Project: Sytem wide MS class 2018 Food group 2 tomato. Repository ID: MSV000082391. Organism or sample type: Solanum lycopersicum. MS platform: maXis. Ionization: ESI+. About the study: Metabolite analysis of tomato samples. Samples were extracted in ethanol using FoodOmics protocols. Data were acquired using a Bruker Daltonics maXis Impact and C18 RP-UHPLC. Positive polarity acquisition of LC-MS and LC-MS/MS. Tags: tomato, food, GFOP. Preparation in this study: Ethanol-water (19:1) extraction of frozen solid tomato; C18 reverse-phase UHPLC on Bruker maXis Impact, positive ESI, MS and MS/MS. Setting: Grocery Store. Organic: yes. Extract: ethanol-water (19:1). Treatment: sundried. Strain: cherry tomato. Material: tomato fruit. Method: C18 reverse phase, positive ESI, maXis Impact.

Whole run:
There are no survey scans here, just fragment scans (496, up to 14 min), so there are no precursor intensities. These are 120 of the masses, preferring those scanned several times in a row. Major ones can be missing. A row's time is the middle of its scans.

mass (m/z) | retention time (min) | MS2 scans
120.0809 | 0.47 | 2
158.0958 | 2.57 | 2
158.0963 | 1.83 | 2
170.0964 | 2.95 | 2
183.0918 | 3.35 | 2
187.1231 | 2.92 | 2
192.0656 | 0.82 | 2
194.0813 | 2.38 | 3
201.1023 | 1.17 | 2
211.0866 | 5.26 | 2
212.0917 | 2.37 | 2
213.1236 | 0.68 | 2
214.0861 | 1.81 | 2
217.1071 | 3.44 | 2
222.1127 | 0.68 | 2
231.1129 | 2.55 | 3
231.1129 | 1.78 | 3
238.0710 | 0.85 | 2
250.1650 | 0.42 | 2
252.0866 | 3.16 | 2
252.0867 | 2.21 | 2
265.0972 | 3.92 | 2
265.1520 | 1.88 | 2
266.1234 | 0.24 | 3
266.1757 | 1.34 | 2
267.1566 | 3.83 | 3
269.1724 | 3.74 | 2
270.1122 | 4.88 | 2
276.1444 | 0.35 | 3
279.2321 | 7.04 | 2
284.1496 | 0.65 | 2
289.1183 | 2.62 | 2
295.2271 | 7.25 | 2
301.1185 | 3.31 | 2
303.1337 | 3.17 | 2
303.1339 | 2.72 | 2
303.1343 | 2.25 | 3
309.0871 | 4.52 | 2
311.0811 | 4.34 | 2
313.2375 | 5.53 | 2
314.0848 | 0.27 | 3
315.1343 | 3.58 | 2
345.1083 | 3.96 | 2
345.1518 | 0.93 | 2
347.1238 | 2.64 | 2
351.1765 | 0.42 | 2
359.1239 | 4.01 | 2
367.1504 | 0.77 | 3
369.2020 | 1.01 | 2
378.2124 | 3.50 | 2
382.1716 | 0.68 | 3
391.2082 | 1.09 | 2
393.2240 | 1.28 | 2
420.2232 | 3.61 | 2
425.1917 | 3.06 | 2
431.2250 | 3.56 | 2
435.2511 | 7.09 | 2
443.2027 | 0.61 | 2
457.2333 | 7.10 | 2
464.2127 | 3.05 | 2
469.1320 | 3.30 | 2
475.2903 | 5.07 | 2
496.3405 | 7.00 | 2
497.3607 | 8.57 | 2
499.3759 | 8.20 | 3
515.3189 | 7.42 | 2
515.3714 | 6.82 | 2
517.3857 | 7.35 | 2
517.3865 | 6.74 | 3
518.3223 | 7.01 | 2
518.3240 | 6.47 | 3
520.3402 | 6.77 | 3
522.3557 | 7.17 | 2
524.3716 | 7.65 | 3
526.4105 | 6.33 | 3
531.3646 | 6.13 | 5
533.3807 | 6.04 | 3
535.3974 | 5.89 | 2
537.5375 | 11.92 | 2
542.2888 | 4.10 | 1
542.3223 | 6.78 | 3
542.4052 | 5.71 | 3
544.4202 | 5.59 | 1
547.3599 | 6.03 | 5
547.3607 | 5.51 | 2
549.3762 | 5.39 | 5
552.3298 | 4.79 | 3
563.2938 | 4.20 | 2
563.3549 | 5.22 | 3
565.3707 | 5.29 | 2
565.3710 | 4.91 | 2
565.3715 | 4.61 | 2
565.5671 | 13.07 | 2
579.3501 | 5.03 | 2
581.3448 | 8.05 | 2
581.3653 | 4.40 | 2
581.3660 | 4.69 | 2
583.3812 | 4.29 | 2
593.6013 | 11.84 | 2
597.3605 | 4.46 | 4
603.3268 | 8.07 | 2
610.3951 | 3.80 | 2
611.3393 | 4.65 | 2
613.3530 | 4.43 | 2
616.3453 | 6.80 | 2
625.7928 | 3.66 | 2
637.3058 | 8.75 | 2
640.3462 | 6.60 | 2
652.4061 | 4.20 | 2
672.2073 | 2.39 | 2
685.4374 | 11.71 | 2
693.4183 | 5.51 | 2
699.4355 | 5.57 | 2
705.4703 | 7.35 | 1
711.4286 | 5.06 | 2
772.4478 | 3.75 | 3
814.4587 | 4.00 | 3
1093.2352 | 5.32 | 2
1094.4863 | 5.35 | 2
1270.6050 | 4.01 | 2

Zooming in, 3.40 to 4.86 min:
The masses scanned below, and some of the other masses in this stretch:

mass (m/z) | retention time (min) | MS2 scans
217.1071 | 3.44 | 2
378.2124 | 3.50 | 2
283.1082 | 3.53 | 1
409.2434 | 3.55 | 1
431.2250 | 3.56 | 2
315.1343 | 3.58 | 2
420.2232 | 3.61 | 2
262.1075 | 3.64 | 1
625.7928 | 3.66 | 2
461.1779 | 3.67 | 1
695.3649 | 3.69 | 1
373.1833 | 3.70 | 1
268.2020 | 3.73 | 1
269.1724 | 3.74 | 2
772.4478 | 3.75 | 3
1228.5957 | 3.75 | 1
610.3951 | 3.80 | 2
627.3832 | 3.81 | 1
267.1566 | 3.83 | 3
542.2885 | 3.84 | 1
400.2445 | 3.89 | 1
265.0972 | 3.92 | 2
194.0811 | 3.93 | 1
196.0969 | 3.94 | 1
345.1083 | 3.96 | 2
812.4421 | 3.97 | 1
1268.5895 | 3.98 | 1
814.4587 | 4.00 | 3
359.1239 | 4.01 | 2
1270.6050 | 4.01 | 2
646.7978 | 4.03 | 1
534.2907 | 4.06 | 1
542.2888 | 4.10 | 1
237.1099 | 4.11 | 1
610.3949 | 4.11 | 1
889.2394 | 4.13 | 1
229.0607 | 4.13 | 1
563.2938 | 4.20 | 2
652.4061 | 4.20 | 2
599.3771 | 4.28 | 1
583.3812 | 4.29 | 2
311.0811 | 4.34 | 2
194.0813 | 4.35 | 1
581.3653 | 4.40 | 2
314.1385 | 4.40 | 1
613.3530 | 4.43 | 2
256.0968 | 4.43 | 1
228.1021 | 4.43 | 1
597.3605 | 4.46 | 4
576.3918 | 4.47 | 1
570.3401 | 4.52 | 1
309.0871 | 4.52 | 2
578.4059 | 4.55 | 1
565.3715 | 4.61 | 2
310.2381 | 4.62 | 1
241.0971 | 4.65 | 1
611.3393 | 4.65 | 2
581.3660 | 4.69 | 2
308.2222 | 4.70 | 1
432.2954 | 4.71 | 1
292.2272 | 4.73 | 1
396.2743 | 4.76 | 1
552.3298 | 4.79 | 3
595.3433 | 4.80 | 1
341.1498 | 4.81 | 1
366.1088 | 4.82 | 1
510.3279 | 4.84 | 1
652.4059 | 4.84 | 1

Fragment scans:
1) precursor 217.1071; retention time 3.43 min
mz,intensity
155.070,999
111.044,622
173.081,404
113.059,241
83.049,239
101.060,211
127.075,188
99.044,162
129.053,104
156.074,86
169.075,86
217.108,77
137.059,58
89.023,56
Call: [M+H]+ of C10H16O5; best candidate, uncertain: Lactone G (AA-DEG), O=C1CCCCC(=O)OCCOCCO1.
Ranked candidates for C10H16O5 [M+H]+:
Lactone G (AA-DEG), O=C1CCCCC(=O)OCCOCCO1, p=61%
something else, p=39%
Fragment ions:
217.108 = precursor
173.081 = C8H13O4+
155.070 = C8H11O3+
127.075 = C7H11O2+
113.059 = C6H9O2+
111.044 = C6H7O2+
101.060 = C5H9O2+
99.044 = C5H7O2+
89.023 = C3H5O3+
83.049 = C5H7O+

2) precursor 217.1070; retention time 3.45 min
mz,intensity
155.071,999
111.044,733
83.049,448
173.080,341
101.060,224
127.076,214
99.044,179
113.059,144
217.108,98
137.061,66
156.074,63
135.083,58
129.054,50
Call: Ion C10H17O5+, likely [M+H]+ of C10H16O5; structure open.
Fragment ions:
217.108 = precursor
173.080 = C8H13O4+
155.071 = C8H11O3+
137.061 = C8H9O2+
129.054 = C6H9O3+
127.076 = C7H11O2+
113.059 = C6H9O2+
111.044 = C6H7O2+
101.060 = C5H9O2+
99.044 = C5H7O2+
83.049 = C5H7O+

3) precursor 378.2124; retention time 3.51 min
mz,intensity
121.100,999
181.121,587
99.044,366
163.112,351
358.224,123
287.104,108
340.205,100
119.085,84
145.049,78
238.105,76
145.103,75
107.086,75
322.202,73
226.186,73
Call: Ion C17H32NO8+, likely [M+NH4]+ of C17H28O8; structure open.
Fragment ions:
181.121 = C11H17O2+
163.112 = C11H15O+
145.049 = C6H9O4+
121.100 = C9H13+
119.085 = C9H11+
107.086 = C8H11+
99.044 = C5H7O2+

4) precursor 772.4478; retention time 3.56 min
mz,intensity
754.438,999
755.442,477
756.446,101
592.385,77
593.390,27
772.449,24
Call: Ion C39H66NO14+, likely [M+H]+ of C39H65NO14; structure open.
Fragment ions:
772.449 = precursor
754.438 = C39H64NO13+
592.385 = C33H54NO8+

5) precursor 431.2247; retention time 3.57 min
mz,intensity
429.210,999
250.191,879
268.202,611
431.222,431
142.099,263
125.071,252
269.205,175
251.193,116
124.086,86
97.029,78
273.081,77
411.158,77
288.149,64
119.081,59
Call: Low-mass fragments fit 125.071 C6H9N2O+, 124.086 C6H10N3+, 97.029 C5H5O2+. No confident formula. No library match.

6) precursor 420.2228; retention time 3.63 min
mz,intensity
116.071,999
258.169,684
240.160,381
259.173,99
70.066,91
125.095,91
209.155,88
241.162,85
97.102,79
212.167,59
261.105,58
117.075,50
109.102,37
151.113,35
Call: Ion C19H34NO9+, likely [M+H]+ of C19H33NO9; structure open. This scan alone may not settle the call.
Fragment ions:
240.160 = C13H22NO3+
116.071 = C5H10NO2+
97.102 = C7H13+

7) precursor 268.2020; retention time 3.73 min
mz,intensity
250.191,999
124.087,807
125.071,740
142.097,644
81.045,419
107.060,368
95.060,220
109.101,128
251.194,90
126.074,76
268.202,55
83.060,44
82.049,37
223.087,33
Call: [M+H]+ of C14H25N3O2; best candidate, uncertain: CCCCCCCC(=O)NC(CO)Cc1cnc[nH]1. Class: Fatty Acyls.
Ranked candidates for C14H25N3O2 [M+H]+:
CCCCCCCC(=O)NC(CO)Cc1cnc[nH]1, p=64%
something else, p=36%
Fragment ions:
268.202 = precursor
250.191 = C14H24N3O+
142.097 = C6H12N3O+
125.071 = C6H9N2O+
124.087 = C6H10N3+
109.101 = C8H13+
107.060 = C6H7N2+
95.060 = C5H7N2+
83.060 = C4H7N2+
81.045 = C4H5N2+

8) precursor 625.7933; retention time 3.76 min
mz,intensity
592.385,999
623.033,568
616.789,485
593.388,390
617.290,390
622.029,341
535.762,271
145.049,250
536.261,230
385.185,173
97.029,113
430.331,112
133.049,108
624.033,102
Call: Low-mass fragments fit 97.029 C5H5O2+. No confident formula. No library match.

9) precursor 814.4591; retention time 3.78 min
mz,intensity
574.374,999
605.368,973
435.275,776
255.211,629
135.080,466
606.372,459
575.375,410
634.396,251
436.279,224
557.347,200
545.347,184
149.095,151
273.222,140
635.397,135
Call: Losses from the precursor: C6H12O6 to 634.396. Low-mass fragments fit 135.080 C9H11O+. No confident formula. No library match.

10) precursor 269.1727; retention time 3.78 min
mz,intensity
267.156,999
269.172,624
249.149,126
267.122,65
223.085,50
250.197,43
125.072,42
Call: Ion formula probably C13H26NaO4+.

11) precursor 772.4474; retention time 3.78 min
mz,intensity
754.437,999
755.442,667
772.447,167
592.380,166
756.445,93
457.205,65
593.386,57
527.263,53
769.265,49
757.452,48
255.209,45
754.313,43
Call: Ion C39H66NO14+, likely [M+H]+ of C39H65NO14; structure open.
Fragment ions:
772.447 = precursor
754.437 = C39H64NO13+

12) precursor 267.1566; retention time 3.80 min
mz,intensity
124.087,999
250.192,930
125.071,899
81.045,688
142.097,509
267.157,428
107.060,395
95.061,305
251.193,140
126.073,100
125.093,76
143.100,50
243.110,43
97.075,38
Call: Low-mass fragments fit 124.087 C6H10N3+, 107.060 C6H7N2+. No confident formula. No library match.

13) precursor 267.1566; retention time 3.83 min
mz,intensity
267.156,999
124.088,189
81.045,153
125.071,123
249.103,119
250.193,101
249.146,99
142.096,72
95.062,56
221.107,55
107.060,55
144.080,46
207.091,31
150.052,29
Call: Losses from the precursor: H2O to 249.146. Low-mass fragments fit 144.080 C10H10N+. No confident formula. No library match.

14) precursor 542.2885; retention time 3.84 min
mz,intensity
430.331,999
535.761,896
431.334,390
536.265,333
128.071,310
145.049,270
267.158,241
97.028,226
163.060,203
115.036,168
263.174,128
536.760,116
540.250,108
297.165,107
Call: Low-mass fragments fit 163.060 C6H11O5+, 128.071 C6H10NO2+. No confident formula. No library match.

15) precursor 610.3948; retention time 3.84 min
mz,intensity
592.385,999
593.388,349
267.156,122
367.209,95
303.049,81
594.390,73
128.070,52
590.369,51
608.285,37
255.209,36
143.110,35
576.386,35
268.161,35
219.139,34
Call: Ion C33H56NO9+, likely [M+H]+ of C33H55NO9; structure open. This scan alone may not settle the call.
Ranked candidates for C33H55NO9 [M+H]+:
CC1C2C(CC3C4CCC5CC(OC6OC(CO)C(O)C(O)C6O)CCC5(C)C4CCC32C)OC12NCC(CO)CC2O (in silico), p=15%
something else, p=85%
Fragment ions:
592.385 = C33H54NO8+
303.049 = C15H11O7+
128.070 = C6H10NO2+

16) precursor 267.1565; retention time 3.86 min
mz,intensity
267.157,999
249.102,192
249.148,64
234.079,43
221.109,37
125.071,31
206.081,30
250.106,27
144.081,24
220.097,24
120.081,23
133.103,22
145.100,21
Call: Low-mass fragments fit 144.081 C10H10N+, 120.081 C8H10N+. No confident formula. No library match.

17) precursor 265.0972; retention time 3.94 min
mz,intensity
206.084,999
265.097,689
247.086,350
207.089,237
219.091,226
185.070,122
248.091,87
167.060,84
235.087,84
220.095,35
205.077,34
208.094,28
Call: Likely Perlolyrine, OCc1ccc(-c2nccc3c2[nH]c2ccccc23)o1 (C16H12N2O2, [M+H]+).
Ranked candidates for C16H12N2O2 [M+H]+:
Perlolyrine, OCc1ccc(-c2nccc3c2[nH]c2ccccc23)o1, p=74%
something else, p=26%
Fragment ions:
265.097 = precursor
247.086 = C16H11N2O+
235.087 = C15H11N2O+
219.091 = C15H11N2+
206.084 = C14H10N2+•
185.070 = C11H9N2O+
167.060 = C11H7N2+ (piece *c1nccc2c1[nH]c1ccccc12)

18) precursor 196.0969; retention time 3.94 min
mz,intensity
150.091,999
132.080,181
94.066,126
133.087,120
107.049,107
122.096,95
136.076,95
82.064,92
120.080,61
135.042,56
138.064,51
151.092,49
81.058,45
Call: Ion C10H14NO3+, likely [M+H]+ of C10H13NO3; structure open.
Fragment ions:
150.091 = C9H12NO+
136.076 = C8H10NO+
132.080 = C9H10N+
122.096 = C8H12N+
120.080 = C8H10N+
107.049 = C7H7O+
94.066 = C6H8N+
82.064 = C5H8N+

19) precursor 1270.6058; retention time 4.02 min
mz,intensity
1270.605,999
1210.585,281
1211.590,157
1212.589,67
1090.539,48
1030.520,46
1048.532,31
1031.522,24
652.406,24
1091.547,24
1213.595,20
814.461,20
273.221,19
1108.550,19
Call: Ion C58H96NO29+, likely [M+H]+ of C58H95NO29; structure open.
Ranked candidates for C58H95NO29 [M+H]+:
Esculeoside A, CC(=O)OC1CC(COC2OC(CO)C(O)C(O)C2O)CNC12OC1CC3C4CCC5CC(OC6OC(CO)C(OC7OC(CO)C(O)C(OC8OCC(O)C(O)C8O)C7OC7OC(CO)C(O)C(O)C7O)C(O)C6O)CCC5(C)C4CCC3(C)C1C2C, p=47%
CC(=O)OC1C(OC2OC(CO)C(O)C(O)C2O)C(C)CNC12OC1CC3C4CCC5CC(OC6OC(CO)C(OC7OC(CO)C(O)C(OC8OCC(O)C(O)C8O)C7OC7OC(CO)C(O)C(O)C7O)C(O)C6O)CCC5(C)C4CCC3(C)C1C2C, p=9%
CC(=O)OC1CC(COC2OC(CO)C(O)C(O)C2O)CNC12OC1CC3C4CCC5CC(OC6OC(CO)C(OC7OC(CO)C(OC8OCC(O)C(O)C8O)C(O)C7OC7OC(CO)C(O)C(O)C7O)C(O)C6O)CCC5(C)C4CCC3(C)C1C2C, p=9%
CC(=O)OC1CC(COC2OC(CO)C(O)C(O)C2O)CNC12OC1CC3C4CCC5CC(OC6OC(CO)C(OC7OC(CO)C(O)C(O)C7OC7OC(CO)C(O)C(OC8OCC(O)C(O)C8O)C7O)C(O)C6O)CCC5(C)C4CCC3(C)C1C2C, p=6%
something else, p=29%
Fragment ions:
1270.605 = precursor
1211.590 = C56H93NO27+•
1210.585 = C56H92NO27+
1091.547 = C49H87O26+
1048.532 = C50H82NO22+
1030.520 = C50H80NO21+
814.461 = C41H68NO15+
273.221 = C19H29O+

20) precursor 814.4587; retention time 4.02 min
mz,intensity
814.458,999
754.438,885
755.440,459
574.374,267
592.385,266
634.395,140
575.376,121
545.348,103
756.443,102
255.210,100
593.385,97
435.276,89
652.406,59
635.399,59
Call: Losses from the precursor: C2H4O2 to 754.438, C6H12O6 to 634.395. No confident formula. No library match.

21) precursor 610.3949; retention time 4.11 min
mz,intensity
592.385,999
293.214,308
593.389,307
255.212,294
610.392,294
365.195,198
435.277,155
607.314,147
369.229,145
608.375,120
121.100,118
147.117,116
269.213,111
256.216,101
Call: Ion formula probably C33H56NO9+.
Fragment ions:
610.392 = precursor
592.385 = C33H54NO8+
369.229 = C20H33O6+
365.195 = C20H29O6+
293.214 = C21H27N+•
269.213 = C19H27N+•
147.117 = C11H15+
121.100 = C9H13+

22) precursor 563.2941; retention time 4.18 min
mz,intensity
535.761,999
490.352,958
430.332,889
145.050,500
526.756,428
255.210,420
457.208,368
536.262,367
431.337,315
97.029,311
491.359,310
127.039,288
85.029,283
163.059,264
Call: Low-mass fragments fit 145.050 C6H9O4+, 127.039 C6H7O3+, 97.029 C5H5O2+. No confident formula. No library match.

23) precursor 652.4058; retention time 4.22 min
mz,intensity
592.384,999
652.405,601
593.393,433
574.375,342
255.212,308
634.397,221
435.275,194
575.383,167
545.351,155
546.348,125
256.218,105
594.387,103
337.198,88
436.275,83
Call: Ion C35H58NO10+, likely [M+H]+ of C35H57NO10; structure open.
Ranked candidates for C35H57NO10 [M+H]+:
CC(=O)OC1CC(CO)CNC12OC1CC3C4CCC5CC(OC6OC(CO)C(O)C(O)C6O)CCC5(C)C4CCC3(C)C1C2C (in silico), p=21%
something else, p=79%
Fragment ions:
652.405 = precursor
634.397 = C35H56NO9+
593.393 = C33H55NO8+•
592.384 = C33H54NO8+
575.383 = C33H53NO7+•
574.375 = C33H52NO7+
435.275 = C25H39O6+
256.218 = C19H28+•
255.212 = C19H27+

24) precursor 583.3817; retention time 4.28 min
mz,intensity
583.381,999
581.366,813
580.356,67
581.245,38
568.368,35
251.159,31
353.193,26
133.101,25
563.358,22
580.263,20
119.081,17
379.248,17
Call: No confident formula. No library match.

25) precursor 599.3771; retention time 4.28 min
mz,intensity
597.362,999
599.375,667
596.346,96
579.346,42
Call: No confident formula. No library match.

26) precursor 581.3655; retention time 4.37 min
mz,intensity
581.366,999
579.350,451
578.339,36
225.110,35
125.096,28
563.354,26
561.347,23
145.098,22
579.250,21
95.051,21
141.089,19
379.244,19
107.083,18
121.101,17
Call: Low-mass fragments fit 125.096 C8H13O+. No confident formula. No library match.

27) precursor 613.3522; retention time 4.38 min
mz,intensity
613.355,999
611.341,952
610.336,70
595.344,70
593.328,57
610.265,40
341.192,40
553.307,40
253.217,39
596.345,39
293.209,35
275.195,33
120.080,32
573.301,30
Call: Formula candidates: C27H53N2O13+ 0.09. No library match.

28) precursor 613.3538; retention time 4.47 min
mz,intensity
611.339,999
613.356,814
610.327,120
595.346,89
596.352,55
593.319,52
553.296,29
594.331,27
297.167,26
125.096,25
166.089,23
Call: Formula candidates: C36H53O6S+ 0.23. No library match.

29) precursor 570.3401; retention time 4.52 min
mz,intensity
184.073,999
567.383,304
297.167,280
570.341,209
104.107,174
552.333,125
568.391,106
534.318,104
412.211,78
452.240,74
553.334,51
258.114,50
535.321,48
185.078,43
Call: Losses from the precursor: 2 H2O to 534.318. Low-mass fragments fit 104.107 C5H14NO+. No confident formula. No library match.

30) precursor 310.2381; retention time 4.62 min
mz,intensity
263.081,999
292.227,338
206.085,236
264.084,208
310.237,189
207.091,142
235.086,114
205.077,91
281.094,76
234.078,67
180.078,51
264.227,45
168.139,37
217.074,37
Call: Ion formula probably C18H32NO3+. The call may need more than this one scan. Much of the strong signal is not assigned to this ion.

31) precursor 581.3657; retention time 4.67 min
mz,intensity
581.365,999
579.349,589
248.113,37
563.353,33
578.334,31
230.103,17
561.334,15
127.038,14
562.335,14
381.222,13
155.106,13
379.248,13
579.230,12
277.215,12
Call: No confident formula. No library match.

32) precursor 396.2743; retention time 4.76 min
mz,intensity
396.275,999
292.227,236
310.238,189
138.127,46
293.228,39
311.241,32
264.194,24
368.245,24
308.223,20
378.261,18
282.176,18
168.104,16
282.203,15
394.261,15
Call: Ion formula probably C22H38NO5+.
Fragment ions:
396.275 = precursor
310.238 = C18H32NO3+
308.223 = C18H30NO3+
292.227 = C18H30NO2+
138.127 = C9H16N+

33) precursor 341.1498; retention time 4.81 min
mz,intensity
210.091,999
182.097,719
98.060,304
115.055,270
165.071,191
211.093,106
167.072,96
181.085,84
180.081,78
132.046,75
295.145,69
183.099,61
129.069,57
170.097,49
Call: Ion C19H21N2O4+, likely [M+H]+ of C19H20N2O4; structure open.
Fragment ions:
295.145 = C18H19N2O2+
210.091 = C14H12NO+
182.097 = C13H12N+
181.085 = C10H13O3+
180.081 = C13H10N+
115.055 = C9H7+
98.060 = C5H8NO+

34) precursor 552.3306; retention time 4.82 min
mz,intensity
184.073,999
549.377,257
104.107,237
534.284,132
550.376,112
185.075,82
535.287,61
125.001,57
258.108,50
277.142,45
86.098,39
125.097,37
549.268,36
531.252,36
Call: Ion formula probably C26H51NO9P+. The call may need more than this one scan.
Fragment ions:
277.142 = C16H21O4+
184.073 = C5H15NO4P+
104.107 = C5H14NO+

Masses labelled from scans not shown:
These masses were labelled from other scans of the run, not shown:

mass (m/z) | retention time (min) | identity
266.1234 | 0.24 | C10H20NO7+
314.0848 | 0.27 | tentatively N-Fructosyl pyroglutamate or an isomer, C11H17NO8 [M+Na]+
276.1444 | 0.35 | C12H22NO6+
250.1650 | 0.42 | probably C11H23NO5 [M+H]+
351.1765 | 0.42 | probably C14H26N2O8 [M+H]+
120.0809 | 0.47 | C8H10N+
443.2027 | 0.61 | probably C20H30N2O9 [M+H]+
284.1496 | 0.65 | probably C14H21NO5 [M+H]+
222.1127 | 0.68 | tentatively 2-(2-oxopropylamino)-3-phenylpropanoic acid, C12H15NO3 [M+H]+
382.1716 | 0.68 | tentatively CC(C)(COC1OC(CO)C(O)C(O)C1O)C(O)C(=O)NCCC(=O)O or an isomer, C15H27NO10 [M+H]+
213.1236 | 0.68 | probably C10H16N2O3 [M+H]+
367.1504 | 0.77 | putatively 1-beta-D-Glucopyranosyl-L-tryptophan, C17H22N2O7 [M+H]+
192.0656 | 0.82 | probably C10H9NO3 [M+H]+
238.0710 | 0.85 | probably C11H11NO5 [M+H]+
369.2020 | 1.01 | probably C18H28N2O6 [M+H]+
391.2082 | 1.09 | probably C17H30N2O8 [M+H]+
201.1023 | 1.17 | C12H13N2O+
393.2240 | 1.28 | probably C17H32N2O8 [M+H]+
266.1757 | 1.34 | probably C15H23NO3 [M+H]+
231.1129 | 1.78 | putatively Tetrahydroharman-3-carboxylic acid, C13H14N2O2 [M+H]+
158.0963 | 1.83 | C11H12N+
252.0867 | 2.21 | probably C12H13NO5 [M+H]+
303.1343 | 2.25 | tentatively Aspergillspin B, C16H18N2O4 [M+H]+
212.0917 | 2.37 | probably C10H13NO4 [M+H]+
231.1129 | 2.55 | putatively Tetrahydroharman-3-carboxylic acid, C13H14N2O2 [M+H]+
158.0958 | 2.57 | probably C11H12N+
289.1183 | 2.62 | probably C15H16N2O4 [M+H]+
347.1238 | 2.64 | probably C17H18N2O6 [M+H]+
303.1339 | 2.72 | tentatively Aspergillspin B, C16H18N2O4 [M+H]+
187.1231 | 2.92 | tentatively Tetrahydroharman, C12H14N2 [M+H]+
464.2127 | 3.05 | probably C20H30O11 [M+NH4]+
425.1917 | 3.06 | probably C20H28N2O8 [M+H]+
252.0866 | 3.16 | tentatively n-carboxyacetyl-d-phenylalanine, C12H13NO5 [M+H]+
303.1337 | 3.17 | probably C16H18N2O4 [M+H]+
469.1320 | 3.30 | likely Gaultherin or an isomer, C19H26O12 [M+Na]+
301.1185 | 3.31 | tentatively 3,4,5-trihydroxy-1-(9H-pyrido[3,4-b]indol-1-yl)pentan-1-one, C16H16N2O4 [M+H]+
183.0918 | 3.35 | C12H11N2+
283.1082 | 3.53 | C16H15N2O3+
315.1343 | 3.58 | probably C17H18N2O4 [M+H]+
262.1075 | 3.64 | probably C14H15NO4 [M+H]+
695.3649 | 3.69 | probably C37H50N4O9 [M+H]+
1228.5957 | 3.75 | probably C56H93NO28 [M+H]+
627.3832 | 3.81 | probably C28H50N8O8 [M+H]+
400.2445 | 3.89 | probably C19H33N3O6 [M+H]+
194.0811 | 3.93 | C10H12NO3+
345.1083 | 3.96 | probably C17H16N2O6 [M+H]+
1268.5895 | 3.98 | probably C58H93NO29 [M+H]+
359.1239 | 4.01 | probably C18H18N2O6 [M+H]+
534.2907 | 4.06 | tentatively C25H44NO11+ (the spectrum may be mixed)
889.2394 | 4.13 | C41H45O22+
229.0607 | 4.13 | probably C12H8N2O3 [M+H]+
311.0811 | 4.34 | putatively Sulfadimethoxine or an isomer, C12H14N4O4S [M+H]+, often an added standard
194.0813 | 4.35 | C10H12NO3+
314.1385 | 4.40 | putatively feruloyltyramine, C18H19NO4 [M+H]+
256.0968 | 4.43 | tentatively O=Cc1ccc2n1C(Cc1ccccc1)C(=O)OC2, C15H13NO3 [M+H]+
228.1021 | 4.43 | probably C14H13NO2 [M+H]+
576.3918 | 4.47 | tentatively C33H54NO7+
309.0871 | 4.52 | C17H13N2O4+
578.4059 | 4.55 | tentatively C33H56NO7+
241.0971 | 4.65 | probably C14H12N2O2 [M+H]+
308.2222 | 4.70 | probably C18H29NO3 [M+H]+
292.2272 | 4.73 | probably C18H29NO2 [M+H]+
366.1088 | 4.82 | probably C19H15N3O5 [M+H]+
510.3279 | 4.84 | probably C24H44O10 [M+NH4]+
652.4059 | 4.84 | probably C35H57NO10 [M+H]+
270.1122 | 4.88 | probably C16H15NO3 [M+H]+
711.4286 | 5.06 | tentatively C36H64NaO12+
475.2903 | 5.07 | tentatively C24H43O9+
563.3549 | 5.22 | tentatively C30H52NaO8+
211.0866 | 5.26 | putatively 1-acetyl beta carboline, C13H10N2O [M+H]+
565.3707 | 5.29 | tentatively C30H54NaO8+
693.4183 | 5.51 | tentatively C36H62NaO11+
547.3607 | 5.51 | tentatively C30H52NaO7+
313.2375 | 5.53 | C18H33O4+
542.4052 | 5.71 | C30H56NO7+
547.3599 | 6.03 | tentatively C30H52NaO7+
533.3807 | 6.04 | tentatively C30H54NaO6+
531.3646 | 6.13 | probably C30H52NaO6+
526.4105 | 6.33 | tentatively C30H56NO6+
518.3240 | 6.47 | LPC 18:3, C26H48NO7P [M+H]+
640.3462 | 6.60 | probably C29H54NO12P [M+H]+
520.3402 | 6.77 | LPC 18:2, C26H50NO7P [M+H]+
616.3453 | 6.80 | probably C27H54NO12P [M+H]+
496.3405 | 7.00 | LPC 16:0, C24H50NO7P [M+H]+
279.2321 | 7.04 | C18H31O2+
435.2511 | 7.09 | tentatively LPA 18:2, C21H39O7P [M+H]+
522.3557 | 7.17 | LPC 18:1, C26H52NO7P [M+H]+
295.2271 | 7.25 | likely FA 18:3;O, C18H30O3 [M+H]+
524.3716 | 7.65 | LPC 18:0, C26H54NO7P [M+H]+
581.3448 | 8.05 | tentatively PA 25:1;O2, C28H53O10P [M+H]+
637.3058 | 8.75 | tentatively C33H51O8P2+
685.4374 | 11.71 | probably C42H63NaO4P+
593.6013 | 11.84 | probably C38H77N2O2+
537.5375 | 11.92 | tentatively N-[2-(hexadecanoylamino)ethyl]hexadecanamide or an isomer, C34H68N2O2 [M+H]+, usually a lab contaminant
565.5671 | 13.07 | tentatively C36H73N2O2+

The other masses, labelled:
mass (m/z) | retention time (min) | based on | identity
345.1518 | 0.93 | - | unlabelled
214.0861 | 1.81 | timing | probably [M+H-NH3]+ of the molecule that gives 231.1129 (putatively Tetrahydroharman-3-carboxylic acid)
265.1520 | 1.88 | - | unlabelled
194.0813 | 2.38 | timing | probably [M+H-H2O]+ of the molecule that gives 212.0917 (C10H13NO4)
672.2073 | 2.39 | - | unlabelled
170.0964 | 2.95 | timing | probably [M+H-NH3]+ of the molecule that gives 187.1231 (tentatively Tetrahydroharman)
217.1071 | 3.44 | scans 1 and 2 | tentatively Lactone G (AA-DEG), C10H16O5 [M+H]+, usually a lab contaminant
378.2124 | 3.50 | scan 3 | probably C17H28O8 [M+NH4]+
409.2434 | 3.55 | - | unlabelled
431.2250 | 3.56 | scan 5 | unlabelled
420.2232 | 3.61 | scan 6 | probably C19H33NO9 [M+H]+
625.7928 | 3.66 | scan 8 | unlabelled
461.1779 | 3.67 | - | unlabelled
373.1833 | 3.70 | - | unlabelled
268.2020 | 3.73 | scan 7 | tentatively CCCCCCCC(=O)NC(CO)Cc1cnc[nH]1, C14H25N3O2 [M+H]+
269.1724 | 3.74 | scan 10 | tentatively C13H26NaO4+
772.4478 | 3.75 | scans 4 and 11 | probably C39H65NO14 [M+H]+
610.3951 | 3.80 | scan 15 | probably C33H55NO9 [M+H]+
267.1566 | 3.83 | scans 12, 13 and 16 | unlabelled
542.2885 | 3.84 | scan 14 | unlabelled
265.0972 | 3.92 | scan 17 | likely Perlolyrine, C16H12N2O2 [M+H]+
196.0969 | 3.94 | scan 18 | probably C10H13NO3 [M+H]+
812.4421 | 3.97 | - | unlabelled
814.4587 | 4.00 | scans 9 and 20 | unlabelled
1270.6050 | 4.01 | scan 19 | probably C58H95NO29 [M+H]+
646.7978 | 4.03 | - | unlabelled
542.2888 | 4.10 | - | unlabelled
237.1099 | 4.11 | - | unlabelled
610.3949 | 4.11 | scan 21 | tentatively C33H56NO9+
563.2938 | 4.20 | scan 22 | unlabelled
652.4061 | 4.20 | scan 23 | probably C35H57NO10 [M+H]+
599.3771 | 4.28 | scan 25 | unlabelled
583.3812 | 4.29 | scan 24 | unlabelled
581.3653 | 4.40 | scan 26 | unlabelled
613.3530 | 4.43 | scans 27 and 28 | unlabelled
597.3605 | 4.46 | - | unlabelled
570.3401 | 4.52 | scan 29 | unlabelled
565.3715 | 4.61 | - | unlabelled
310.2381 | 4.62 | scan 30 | tentatively C18H32NO3+ (the spectrum may be mixed)
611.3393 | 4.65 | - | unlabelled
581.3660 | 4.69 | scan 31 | unlabelled
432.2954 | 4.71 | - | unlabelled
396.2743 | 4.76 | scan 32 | tentatively C22H38NO5+
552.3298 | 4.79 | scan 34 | tentatively C26H51NO9P+
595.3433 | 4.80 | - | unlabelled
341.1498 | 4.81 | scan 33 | probably C19H20N2O4 [M+H]+
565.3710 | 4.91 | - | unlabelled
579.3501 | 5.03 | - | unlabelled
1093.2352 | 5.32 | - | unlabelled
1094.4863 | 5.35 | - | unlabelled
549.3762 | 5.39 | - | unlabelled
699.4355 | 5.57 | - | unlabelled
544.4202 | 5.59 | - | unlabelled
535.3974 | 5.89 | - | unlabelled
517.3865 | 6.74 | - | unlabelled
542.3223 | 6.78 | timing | probably [M+Na]+ of the molecule that gives 520.3402 (LPC 18:2)
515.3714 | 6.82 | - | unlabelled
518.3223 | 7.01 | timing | probably [M+Na]+ of the molecule that gives 496.3405 (LPC 16:0)
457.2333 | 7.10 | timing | probably [M+Na]+ of the molecule that gives 435.2511 (tentatively LPA 18:2)
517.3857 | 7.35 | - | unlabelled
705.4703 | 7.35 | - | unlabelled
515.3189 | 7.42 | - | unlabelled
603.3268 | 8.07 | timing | probably [M+Na]+ of the molecule that gives 581.3448 (tentatively PA 25:1;O2)
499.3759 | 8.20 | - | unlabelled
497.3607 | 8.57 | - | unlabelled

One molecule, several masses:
- At 1.78 min, 2 masses probably come from one molecule, putatively Tetrahydroharman-3-carboxylic acid (C13H14N2O2): 231.1129 [M+H]+ and 214.0861 [M+H-NH3]+.
- At 2.37 min, 2 masses probably come from one molecule, C10H13NO4: 212.0917 [M+H]+ and 194.0813 [M+H-H2O]+.
- At 2.92 min, 2 masses probably come from one molecule, tentatively Tetrahydroharman (C12H14N2): 187.1231 [M+H]+ and 170.0964 [M+H-NH3]+.
- At 6.77 min, 2 masses probably come from one molecule, LPC 18:2 (C26H50NO7P): 520.3402 [M+H]+ and 542.3223 [M+Na]+.
- At 7.00 min, 2 masses probably come from one molecule, LPC 16:0 (C24H50NO7P): 496.3405 [M+H]+ and 518.3223 [M+Na]+.
- At 7.09 min, 2 masses probably come from one molecule, tentatively LPA 18:2 (C21H39O7P): 435.2511 [M+H]+ and 457.2333 [M+Na]+.
- At 8.05 min, 2 masses probably come from one molecule, tentatively PA 25:1;O2 (C28H53O10P): 581.3448 [M+H]+ and 603.3268 [M+Na]+.